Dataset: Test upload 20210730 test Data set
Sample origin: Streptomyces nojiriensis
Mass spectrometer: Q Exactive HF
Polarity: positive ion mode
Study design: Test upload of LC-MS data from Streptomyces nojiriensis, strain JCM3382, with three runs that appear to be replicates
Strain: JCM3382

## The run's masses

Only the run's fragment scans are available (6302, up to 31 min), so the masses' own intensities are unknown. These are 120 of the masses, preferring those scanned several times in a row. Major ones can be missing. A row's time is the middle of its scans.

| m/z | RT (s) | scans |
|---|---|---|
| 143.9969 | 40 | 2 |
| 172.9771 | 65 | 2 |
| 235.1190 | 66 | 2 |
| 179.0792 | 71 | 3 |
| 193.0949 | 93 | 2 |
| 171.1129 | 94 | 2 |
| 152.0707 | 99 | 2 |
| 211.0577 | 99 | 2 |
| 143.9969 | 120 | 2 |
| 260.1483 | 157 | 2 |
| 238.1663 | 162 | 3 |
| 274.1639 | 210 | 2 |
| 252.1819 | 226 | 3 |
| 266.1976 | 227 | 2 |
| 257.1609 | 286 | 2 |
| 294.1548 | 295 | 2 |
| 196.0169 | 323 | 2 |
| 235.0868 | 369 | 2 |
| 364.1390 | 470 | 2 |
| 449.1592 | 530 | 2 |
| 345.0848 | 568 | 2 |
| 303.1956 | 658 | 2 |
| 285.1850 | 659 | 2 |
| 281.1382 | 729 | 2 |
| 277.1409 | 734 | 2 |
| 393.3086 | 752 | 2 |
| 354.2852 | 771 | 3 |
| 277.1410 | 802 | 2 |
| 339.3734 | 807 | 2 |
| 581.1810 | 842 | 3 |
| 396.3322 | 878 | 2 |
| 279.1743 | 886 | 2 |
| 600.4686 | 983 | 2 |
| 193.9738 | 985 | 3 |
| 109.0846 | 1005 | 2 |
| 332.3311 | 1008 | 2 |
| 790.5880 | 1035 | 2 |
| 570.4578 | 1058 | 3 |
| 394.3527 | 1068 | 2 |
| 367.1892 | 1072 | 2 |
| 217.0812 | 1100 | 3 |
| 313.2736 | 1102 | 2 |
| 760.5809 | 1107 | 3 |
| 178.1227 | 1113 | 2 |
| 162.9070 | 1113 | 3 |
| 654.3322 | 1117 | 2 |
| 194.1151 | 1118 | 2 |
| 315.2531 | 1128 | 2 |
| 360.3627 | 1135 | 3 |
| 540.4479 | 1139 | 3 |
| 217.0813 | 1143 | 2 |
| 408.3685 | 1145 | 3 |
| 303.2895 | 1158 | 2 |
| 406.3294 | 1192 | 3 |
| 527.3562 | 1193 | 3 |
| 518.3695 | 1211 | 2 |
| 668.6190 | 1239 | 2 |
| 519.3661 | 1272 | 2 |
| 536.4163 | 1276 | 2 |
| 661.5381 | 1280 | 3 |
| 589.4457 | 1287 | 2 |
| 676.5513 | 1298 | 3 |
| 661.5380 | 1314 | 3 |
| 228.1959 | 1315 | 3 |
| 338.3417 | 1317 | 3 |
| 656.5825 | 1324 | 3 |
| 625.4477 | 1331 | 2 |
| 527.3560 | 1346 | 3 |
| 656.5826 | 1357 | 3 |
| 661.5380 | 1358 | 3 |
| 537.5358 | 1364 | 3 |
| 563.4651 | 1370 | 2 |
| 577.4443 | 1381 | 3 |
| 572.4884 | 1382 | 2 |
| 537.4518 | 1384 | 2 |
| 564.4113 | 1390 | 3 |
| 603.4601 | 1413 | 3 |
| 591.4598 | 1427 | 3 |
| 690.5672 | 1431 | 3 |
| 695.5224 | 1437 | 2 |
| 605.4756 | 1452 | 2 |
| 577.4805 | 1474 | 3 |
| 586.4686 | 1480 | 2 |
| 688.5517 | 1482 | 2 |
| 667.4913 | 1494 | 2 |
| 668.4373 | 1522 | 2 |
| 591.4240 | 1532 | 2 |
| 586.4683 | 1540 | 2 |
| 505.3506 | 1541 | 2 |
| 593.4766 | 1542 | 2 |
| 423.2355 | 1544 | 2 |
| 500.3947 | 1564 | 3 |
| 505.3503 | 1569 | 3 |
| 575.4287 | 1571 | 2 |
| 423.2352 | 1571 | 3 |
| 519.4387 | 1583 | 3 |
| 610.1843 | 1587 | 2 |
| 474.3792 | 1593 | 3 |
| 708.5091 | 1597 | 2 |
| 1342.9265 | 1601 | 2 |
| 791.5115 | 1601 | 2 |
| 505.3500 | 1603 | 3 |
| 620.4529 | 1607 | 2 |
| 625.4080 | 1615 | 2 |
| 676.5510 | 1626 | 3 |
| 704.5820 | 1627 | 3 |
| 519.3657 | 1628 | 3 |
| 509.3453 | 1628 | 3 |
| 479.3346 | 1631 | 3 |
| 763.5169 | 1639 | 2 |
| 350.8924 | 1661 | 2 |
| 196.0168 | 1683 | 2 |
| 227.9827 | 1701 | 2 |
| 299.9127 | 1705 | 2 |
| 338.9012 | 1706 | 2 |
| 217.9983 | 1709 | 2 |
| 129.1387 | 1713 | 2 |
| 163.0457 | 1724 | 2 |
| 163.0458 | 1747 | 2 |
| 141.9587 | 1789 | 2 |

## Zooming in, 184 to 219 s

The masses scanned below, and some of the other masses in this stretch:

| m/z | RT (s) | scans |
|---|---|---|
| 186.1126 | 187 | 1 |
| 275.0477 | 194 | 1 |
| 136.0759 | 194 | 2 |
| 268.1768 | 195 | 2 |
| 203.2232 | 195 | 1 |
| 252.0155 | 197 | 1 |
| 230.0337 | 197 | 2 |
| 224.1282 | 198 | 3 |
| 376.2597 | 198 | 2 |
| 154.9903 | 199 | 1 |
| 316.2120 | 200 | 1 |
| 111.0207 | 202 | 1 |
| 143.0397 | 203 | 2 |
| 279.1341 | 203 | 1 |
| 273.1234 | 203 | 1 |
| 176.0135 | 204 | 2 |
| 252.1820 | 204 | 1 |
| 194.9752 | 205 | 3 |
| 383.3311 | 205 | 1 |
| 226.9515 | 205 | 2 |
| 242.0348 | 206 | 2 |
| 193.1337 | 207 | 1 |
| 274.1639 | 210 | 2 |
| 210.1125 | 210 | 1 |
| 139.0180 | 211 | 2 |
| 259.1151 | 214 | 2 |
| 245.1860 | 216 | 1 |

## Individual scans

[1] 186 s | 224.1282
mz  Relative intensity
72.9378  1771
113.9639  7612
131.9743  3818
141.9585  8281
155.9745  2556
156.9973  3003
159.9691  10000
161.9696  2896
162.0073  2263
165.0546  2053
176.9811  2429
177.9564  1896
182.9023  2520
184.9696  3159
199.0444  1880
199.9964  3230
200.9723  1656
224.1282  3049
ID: Best ion formula, uncertain: C12H18NO3+. The call may need more than this one scan. Some main peaks are unassigned, so the spectrum may be mixed.

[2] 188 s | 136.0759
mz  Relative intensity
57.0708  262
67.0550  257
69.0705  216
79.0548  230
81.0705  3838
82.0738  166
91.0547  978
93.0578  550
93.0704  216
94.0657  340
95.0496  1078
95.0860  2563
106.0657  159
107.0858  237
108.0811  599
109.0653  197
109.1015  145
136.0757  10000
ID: Composition C8H10NO+; not identified further.
Peak formulas, by exact mass: 67.0550 = C5H7+ | 69.0705 = C5H9+ | 79.0548 = C6H7+ | 81.0705 = C6H9+ | 91.0547 = C7H7+ | 93.0578 = C6H7N+• | 93.0704 = C7H9+ | 94.0657 = C6H8N+ | 95.0496 = C6H7O+ | 106.0657 = C7H8N+ | 108.0811 = C7H10N+ | 109.0653 = C7H9O+ | 136.0757 = C8H10NO+ precursor

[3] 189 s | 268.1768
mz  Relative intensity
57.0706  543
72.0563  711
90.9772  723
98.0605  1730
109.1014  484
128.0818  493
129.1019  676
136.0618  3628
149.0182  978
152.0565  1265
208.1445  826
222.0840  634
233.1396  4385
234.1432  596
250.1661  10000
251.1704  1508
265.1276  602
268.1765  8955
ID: Formula only (level 4): C12H21N5O2, [M+H]+.
Peak formulas, by exact mass: 57.0706 = C4H9+ | 98.0605 = C5H8NO+ | 109.1014 = C8H13+ | 128.0818 = C5H10N3O+ | 129.1019 = C6H13N2O+ | 136.0618 = C5H6N5+ | 152.0565 = C5H6N5O+ | 208.1445 = C11H18N3O+ | 233.1396 = C12H17N4O+ | 250.1661 = C12H20N5O+ | 268.1765 = C12H22N5O2+ precursor

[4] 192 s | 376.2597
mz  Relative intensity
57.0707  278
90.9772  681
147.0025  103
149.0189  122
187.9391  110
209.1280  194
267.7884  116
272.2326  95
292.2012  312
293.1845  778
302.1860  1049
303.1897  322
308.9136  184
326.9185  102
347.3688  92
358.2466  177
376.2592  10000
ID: Best ion formula, uncertain: C21H34N3O3+. The call may need more than this one scan.

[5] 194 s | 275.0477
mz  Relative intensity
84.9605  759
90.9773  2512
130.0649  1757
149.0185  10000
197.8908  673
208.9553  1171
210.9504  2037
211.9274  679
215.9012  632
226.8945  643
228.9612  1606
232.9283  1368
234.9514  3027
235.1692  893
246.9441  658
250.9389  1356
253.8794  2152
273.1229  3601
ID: Likely inorganic or metal-containing ion.

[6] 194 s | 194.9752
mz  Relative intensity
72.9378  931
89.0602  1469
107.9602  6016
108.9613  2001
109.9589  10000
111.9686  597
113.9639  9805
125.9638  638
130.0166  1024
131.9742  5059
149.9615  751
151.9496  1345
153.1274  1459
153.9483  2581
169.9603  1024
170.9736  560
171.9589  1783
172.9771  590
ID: Likely inorganic or metal-containing ion.

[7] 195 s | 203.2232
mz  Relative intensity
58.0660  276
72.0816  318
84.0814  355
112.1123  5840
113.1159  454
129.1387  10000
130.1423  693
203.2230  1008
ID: Spermine, C10H26N4, [M+H]+, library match (level 2). SMILES NCCCNCCCCNCCCN. (Organonitrogen compounds).
Peak formulas, by exact mass: 58.0660 = C3H8N+ | 72.0816 = C4H10N+ | 84.0814 = C5H10N+ | 129.1387 = C7H17N2+ from *CCCCNCCCN | 203.2230 = C10H27N4+ precursor

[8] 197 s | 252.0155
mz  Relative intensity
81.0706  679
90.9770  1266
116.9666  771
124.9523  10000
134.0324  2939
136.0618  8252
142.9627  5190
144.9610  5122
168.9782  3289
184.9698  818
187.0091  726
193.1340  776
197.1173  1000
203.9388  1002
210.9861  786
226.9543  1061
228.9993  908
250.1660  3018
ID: Unknown.

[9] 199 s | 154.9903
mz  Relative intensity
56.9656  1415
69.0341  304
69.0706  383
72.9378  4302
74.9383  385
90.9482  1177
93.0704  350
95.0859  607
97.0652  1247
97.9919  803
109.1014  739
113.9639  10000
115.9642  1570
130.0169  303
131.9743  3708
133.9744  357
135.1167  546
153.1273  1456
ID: Likely inorganic or metal-containing ion.

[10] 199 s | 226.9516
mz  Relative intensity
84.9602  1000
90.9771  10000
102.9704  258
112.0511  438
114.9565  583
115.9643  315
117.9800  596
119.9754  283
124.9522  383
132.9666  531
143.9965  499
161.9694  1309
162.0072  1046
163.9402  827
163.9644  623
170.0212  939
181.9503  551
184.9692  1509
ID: Likely salt cluster ion.

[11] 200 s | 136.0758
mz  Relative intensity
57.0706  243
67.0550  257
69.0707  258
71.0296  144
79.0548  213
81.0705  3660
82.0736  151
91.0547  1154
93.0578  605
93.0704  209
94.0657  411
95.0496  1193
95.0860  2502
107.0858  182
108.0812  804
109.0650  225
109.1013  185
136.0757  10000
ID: Composition C8H10NO+; not identified further.
Peak formulas, by exact mass: 67.0550 = C5H7+ | 69.0707 = C5H9+ | 79.0548 = C6H7+ | 81.0705 = C6H9+ | 91.0547 = C7H7+ | 93.0578 = C6H7N+• | 93.0704 = C7H9+ | 94.0657 = C6H8N+ | 95.0496 = C6H7O+ | 108.0812 = C7H10N+ | 109.0650 = C7H9O+ | 136.0757 = C8H10NO+ precursor

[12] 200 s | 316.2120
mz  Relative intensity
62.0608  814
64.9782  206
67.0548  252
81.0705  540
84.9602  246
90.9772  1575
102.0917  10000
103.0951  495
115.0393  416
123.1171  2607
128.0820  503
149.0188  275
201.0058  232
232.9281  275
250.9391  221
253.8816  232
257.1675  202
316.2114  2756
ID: Ion C16H30NO5+, likely [M+H]+ of C16H29NO5; structure open.
Peak formulas, by exact mass: 62.0608 = C2H8NO+ | 81.0705 = C6H9+ | 102.0917 = C5H12NO+ | 115.0393 = C5H7O3+ | 123.1171 = C9H15+ | 316.2114 = C16H30NO5+ precursor
Ranked candidates for C16H29NO5 [M+H]+: 0.11 COC(=O)CCC(=O)OCCN1C(C)(C)CC(O)CC1(C)C | 0.03 CC1(C)CC(OC(=O)CCCC(=O)O)CC(C)(C)N1CCO (in silico) | 0.03 COC(=O)CCC(=O)OC1CC(C)(C)N(CCO)C(C)(C)C1 (in silico) | 0.83 other

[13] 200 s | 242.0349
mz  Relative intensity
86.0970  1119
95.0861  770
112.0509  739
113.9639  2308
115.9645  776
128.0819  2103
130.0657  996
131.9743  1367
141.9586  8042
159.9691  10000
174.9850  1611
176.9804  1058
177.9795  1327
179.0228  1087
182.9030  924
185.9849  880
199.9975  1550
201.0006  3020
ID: Likely inorganic or metal-containing ion.

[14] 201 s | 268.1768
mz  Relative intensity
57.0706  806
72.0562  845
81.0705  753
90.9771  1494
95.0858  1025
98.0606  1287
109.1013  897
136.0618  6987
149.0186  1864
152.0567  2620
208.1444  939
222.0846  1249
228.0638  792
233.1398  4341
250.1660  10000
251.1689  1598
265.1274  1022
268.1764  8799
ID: Formula candidates: C12H22N5O2+, score 0.83. Top candidate: [M+H]+ of C12H21N5O2. Under C12H22N5O2+: fragments: 250.1660 C12H20N5O+, 233.1398 C12H17N4O+, 208.1444 C11H18N3O+, 152.0567 C5H6N5O+, 136.0618 C5H6N5+, 109.1013 C8H13+, 98.0606 C5H8NO+, 95.0858 C7H11+, 81.0705 C6H9+, 57.0706 C4H9+. Precursor loses H2O to 250.1660, H2O + NH3 to 233.1398.

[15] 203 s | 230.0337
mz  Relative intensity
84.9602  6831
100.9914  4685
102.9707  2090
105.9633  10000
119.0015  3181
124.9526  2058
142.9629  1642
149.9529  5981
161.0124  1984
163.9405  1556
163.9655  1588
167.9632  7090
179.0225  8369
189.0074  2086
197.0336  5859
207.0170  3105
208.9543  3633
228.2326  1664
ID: Precursor loses C5H7NO3 to 100.9914.

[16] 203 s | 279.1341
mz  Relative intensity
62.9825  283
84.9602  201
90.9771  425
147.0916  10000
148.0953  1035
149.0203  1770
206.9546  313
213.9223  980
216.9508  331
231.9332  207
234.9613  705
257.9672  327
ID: Formula candidates: C14H19N2O4+, score 0.08. Precursor loses C5H8O4 to 147.0916. Low-mass fragments fit 147.0916 C9H11N2+.

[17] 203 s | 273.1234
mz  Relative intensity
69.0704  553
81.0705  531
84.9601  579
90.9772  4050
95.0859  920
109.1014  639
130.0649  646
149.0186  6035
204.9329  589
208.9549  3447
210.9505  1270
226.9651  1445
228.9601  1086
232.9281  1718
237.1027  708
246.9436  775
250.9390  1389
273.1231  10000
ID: Best ion formula, uncertain: C15H17N2O3+. The call may need more than this one scan. Some main peaks are unassigned, so the spectrum may be mixed.

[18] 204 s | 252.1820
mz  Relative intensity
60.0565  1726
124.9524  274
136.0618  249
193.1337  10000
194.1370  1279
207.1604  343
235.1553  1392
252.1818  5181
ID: Ion C12H22N5O+, likely [M+H]+ of C12H21N5O; structure open.
Peak formulas, by exact mass: 193.1337 = C11H17N2O+ | 235.1553 = C12H19N4O+ | 252.1818 = C12H22N5O+ precursor
Ranked candidates for C12H21N5O [M+H]+: 0.21 Arglecin, CC(C)Cc1ncc(CCCNC(=N)N)[nH]c1=O | 0.08 CC(C)C1C(=O)C(CCCNC(=N)N)=NC=C1N | 0.03 C=C1NC(CCCN=C(N)N)C(=O)N2CCCC12 (in silico) | 0.68 other

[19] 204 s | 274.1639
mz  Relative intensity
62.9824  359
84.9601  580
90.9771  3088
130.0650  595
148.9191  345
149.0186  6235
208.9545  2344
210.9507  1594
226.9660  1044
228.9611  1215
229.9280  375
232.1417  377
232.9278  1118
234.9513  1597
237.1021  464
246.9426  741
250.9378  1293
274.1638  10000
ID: Composition C12H21N5NaO+; not identified further. Another ion of the same compound would help confirm this.

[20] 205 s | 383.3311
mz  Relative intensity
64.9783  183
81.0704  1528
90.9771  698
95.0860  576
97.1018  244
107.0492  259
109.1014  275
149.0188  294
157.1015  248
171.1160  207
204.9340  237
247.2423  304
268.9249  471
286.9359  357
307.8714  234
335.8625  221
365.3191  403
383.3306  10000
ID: Ion C27H43O+, likely [M+H]+ of C27H42O; structure open.

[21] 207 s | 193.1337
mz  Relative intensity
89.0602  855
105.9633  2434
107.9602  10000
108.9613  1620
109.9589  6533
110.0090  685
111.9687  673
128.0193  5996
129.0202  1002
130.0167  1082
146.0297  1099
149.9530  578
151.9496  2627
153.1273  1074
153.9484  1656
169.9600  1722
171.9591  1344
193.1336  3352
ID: Unassigned.

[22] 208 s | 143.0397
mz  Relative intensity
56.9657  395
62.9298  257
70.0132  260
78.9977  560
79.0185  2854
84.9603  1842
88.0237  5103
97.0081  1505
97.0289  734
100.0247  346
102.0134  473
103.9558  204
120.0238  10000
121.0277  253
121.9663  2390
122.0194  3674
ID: No confident match or formula.

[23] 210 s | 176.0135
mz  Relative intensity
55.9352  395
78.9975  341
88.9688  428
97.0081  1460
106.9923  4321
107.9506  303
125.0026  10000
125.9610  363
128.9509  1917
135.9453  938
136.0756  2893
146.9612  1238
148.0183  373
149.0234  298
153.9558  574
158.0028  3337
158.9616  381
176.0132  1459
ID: Precursor loses H2O to 158.0028.

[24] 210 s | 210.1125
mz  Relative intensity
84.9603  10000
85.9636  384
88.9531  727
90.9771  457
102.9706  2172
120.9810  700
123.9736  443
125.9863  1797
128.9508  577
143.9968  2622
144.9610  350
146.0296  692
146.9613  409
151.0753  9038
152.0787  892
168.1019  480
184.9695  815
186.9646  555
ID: Best ion formula, uncertain: C11H16NO3+. Some main peaks are unassigned, so the spectrum may be mixed.

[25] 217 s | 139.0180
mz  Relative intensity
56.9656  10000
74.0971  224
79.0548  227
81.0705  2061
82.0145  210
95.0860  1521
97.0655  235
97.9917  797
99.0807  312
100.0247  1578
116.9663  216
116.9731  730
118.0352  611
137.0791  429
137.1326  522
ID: Unknown.

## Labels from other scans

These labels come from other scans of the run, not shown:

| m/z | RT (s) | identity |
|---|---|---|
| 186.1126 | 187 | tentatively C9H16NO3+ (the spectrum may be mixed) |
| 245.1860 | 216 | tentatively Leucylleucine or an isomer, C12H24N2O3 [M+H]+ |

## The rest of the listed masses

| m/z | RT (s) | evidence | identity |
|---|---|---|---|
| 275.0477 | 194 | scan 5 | probably an inorganic or metal-containing ion |
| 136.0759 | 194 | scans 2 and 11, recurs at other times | C8H10NO+ (perhaps background, or a peak's tail) |
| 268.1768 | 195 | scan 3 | probably C12H21N5O2 [M+H]+ |
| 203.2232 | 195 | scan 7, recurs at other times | putatively Spermine, C10H26N4 [M+H]+ (perhaps background, or a peak's tail) |
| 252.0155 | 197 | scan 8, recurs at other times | unknown (perhaps background, or a peak's tail) |
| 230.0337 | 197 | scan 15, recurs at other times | unknown (perhaps background, or a peak's tail) |
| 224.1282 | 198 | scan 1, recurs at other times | tentatively C12H18NO3+ (the spectrum may be mixed) (perhaps background, or a peak's tail) |
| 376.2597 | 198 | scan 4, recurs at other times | tentatively C21H34N3O3+ (perhaps background, or a peak's tail) |
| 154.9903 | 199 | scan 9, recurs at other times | probably an inorganic or metal-containing ion (perhaps background, or a peak's tail) |
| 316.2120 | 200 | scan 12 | probably C16H29NO5 [M+H]+ |
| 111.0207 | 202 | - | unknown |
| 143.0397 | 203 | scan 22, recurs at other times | unknown (perhaps background, or a peak's tail) |
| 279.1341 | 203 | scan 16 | unknown |
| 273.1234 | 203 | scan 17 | tentatively C15H17N2O3+ (the spectrum may be mixed) |
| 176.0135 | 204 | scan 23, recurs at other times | unknown (perhaps background, or a peak's tail) |
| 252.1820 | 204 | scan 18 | probably C12H21N5O [M+H]+ |
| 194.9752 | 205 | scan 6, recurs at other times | probably an inorganic or metal-containing ion (perhaps background, or a peak's tail) |
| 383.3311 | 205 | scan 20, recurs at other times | probably C27H42O [M+H]+ (perhaps background, or a peak's tail) |
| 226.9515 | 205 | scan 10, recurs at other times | probably a salt cluster ion (perhaps background, or a peak's tail) |
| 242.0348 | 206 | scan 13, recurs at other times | probably an inorganic or metal-containing ion (perhaps background, or a peak's tail) |
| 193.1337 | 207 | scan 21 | unknown |
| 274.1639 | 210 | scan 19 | probably C12H21N5NaO+ |
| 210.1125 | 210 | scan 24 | tentatively C11H16NO3+ (the spectrum may be mixed) |
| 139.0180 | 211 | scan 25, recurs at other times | unknown (perhaps background, or a peak's tail) |
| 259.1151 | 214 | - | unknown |